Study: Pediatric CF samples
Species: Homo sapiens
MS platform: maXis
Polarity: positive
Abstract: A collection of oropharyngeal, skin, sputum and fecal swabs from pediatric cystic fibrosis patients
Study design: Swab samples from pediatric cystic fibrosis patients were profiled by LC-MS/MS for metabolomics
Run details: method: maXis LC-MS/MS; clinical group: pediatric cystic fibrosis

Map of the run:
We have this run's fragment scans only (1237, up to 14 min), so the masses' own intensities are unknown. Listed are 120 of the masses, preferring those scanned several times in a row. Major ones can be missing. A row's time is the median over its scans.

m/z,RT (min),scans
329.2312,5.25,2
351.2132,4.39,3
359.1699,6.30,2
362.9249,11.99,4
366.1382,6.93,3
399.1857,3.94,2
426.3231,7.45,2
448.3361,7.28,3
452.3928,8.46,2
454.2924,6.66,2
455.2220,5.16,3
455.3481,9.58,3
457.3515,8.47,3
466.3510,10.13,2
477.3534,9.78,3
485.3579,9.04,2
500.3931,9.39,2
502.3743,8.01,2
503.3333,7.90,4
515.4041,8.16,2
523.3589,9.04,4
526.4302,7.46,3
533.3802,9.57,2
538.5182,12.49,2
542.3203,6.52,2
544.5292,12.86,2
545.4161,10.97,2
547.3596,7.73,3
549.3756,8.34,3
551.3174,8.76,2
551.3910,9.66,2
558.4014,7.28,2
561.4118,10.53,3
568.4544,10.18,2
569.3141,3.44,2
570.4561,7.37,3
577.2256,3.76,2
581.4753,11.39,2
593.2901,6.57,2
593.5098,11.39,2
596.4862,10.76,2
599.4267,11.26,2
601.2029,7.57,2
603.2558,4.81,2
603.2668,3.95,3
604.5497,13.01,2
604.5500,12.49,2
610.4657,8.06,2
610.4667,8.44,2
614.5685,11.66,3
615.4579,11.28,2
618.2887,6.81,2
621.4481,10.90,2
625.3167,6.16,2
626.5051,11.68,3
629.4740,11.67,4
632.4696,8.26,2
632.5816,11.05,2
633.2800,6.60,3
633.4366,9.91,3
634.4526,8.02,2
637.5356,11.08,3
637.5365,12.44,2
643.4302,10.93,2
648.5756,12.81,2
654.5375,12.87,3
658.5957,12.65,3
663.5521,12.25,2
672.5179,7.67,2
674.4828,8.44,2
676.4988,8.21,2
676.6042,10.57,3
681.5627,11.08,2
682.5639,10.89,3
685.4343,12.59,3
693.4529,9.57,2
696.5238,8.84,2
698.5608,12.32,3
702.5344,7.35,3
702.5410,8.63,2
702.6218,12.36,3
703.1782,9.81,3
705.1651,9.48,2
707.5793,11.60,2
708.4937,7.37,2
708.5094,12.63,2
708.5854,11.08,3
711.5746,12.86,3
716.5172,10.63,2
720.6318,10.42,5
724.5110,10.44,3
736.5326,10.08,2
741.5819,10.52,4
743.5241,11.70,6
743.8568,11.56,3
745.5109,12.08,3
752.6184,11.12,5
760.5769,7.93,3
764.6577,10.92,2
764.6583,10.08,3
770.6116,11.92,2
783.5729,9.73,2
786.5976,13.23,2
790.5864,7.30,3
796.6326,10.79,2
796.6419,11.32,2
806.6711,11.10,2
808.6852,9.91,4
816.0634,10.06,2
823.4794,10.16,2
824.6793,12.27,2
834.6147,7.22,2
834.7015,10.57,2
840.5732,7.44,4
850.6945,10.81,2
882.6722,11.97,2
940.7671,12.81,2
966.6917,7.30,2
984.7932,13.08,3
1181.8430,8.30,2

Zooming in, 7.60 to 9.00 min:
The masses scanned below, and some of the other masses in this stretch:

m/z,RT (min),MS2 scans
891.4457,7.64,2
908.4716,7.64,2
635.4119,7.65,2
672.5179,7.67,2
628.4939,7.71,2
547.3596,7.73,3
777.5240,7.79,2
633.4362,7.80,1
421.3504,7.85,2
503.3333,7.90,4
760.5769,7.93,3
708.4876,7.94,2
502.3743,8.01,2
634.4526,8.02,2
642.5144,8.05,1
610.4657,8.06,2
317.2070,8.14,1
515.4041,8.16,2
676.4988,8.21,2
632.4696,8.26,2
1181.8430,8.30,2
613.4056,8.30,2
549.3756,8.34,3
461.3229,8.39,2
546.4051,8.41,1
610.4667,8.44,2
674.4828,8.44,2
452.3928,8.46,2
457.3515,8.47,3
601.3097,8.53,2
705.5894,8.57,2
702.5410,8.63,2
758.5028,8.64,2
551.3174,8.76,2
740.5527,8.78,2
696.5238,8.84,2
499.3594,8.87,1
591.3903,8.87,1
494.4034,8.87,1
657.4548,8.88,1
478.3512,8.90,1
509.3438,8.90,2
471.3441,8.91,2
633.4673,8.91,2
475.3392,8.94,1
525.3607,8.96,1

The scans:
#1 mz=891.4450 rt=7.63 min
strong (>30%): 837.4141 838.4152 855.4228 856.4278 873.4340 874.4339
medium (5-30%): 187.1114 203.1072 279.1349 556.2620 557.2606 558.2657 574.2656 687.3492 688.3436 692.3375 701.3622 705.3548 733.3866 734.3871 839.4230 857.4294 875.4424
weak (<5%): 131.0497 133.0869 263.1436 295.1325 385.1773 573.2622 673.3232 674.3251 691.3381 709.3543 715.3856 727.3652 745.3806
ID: Mass differences fit H2O to 873.4340, 2 H2O to 855.4228, 3 H2O to 837.4141. Formula: undetermined. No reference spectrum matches.

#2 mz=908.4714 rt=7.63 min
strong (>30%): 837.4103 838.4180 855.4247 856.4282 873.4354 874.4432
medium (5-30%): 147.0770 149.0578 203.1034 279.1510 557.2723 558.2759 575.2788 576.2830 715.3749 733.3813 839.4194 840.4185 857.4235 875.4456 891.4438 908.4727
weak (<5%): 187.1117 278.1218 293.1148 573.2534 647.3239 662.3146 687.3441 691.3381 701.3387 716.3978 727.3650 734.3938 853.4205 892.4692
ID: Mass differences fit NH3 to 891.4438, H2O + NH3 to 873.4354. Formula: undetermined. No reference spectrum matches.

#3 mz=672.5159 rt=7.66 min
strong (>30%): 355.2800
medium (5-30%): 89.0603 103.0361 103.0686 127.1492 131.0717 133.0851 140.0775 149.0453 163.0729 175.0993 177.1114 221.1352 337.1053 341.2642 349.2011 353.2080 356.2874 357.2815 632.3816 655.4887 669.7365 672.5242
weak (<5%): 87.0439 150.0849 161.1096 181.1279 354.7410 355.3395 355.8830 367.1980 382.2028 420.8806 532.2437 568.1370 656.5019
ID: Mass differences fit NH3 to 655.4887. Small ions: 149.0453 C6H5N4O+, 89.0603 C4H9O2+. Formula: undetermined. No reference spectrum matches.

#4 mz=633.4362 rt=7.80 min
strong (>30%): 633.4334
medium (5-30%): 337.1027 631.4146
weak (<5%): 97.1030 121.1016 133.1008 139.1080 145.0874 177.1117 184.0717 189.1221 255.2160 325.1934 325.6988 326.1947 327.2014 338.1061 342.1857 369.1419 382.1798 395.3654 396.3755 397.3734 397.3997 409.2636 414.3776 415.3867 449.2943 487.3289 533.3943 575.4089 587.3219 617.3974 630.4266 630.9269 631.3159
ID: Small ions: 133.1008 C10H13+, 121.1016 C9H13+. Formula: undetermined. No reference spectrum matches.

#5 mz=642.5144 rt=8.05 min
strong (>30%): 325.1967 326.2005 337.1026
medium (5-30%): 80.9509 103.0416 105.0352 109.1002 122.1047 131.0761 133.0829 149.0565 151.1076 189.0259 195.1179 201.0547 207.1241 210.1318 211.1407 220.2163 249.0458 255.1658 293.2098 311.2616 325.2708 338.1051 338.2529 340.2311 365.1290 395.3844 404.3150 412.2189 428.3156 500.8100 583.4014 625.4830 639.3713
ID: Small ions: 151.1076 C5H15N2O3+, 109.1002 C8H13+. Formula: undetermined. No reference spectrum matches.

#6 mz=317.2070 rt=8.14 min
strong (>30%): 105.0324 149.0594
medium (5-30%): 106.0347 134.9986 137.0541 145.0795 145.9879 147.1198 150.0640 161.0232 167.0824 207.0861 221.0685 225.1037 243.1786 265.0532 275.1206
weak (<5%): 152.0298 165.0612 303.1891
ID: Tentative formulas, best first: C15H29N2O5+, score 0.13. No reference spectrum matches.

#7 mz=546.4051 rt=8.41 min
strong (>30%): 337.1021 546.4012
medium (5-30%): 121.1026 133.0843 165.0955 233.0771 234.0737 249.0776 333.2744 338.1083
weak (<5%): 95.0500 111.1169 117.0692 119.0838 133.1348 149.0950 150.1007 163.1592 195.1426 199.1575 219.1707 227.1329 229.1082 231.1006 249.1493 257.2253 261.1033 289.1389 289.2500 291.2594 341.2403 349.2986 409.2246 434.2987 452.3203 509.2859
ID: Small ions: 117.0692 C9H9+, 111.1169 C8H15+. Formula: undetermined. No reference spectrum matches.

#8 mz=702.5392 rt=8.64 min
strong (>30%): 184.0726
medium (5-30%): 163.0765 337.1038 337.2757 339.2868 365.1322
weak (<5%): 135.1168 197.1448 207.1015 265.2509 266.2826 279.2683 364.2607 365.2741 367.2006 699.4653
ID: Ion formula probably C39H77NO7P+. (p = 0.74).
Annotated peaks: 184.0726: C5H15NO4P+; 339.2868: C21H39O3+

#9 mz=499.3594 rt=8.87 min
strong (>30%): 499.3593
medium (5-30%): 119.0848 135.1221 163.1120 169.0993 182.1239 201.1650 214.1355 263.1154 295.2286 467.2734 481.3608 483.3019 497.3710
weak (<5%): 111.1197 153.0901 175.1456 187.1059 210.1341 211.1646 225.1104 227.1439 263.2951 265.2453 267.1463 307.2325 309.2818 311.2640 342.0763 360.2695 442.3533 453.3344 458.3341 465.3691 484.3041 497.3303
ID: Composition C26H52NaO7+; not identified further. Another ion of the same compound would help confirm this.

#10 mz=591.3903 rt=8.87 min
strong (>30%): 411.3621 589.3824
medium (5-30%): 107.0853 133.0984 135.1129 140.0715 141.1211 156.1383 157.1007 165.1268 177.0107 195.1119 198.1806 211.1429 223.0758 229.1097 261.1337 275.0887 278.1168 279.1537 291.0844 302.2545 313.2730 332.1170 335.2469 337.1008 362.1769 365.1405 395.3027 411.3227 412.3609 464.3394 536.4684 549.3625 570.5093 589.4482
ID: Small ions: 157.1007 C12H13+, 156.1383 C9H18NO+, 107.0853 C8H11+. Formula: undetermined. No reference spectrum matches.

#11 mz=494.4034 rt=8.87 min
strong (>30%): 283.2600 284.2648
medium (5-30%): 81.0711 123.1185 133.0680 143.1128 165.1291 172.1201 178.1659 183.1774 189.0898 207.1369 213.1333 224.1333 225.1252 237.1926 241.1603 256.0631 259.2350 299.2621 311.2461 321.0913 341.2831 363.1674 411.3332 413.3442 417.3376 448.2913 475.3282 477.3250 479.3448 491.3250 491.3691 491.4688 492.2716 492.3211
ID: Composition C26H56NO7+; not identified further. A better scan would help confirm this. Much of the strong signal is not assigned to this ion.

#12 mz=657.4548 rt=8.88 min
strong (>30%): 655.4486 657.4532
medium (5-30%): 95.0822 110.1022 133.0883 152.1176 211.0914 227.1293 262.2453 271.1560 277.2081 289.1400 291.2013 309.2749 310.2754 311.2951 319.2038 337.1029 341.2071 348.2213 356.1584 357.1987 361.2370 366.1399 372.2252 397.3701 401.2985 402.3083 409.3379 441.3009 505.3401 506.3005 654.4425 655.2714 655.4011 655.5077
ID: Ion formula probably C34H66NaO10+. Another ion of the same compound would help confirm this.

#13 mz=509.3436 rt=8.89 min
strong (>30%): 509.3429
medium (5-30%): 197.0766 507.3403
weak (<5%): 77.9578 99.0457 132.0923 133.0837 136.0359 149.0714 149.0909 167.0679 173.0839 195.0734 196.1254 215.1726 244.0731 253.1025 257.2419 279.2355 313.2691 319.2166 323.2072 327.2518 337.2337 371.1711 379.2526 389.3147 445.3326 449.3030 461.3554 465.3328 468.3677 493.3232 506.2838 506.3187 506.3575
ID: Composition C27H50NaO7+; not identified further. Another ion of the same compound would help confirm this.

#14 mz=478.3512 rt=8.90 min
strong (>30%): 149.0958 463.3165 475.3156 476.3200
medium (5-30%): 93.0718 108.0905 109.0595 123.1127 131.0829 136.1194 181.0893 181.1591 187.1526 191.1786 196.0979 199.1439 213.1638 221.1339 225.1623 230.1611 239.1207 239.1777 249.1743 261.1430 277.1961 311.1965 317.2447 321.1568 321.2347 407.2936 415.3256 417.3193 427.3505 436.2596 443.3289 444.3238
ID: Ion formula probably C28H48NO5+. A better scan would help confirm this.

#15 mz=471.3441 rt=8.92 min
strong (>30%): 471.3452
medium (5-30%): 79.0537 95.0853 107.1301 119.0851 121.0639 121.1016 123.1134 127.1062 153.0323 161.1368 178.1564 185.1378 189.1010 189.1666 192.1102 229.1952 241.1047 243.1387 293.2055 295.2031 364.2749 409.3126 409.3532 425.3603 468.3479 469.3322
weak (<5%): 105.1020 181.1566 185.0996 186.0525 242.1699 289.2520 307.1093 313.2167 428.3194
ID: Ion formula probably C30H47O4+.

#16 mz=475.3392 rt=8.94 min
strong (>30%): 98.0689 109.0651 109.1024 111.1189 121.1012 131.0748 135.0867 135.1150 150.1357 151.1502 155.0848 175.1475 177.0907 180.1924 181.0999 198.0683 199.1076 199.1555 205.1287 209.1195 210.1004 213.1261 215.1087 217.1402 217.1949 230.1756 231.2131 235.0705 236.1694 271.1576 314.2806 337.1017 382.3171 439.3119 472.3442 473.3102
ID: Ion formula probably C29H47O5+. Much of the strong signal is not assigned to this ion.

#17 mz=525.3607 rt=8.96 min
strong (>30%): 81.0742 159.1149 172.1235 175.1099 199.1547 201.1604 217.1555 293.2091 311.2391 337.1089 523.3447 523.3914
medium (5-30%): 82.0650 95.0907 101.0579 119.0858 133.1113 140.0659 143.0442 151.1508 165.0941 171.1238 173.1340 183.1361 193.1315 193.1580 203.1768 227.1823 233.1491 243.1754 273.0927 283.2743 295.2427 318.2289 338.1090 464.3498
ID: Small ions: 143.0442 C5H7N2O3+, 119.0858 C9H11+, 82.0650 C5H8N+. Formula: undetermined. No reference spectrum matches.

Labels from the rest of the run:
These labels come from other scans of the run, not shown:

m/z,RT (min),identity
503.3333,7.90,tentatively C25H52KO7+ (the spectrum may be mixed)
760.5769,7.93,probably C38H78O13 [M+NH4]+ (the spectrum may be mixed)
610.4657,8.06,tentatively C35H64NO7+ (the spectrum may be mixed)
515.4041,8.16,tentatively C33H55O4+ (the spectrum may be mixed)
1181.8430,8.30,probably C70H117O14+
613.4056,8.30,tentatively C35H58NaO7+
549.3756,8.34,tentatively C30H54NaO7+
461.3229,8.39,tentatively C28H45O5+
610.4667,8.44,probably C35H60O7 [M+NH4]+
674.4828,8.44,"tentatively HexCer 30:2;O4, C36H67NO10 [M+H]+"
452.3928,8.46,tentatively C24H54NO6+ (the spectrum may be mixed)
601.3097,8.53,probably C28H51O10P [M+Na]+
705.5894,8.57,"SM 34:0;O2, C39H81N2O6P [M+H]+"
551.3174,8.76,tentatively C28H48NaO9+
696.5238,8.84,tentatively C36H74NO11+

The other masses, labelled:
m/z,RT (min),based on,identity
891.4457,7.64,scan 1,unknown
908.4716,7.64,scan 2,unknown
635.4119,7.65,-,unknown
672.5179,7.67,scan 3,unknown
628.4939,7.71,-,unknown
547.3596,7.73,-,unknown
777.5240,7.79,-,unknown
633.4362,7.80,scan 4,unknown
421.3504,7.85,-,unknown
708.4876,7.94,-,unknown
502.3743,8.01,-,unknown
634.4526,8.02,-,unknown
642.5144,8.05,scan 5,unknown
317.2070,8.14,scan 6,unknown
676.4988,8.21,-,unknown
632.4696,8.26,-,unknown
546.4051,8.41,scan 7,unknown
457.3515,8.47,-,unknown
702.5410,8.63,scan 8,tentatively C39H77NO7P+
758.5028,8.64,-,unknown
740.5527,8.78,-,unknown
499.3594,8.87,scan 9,probably C26H52NaO7+
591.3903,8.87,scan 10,unknown
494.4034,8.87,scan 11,probably C26H56NO7+ (the spectrum may be mixed)
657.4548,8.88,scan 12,tentatively C34H66NaO10+
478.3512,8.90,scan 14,tentatively C28H48NO5+
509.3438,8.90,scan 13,probably C27H50NaO7+
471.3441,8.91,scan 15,tentatively C30H47O4+
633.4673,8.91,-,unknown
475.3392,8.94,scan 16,tentatively C29H47O5+ (the spectrum may be mixed)
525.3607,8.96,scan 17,unknown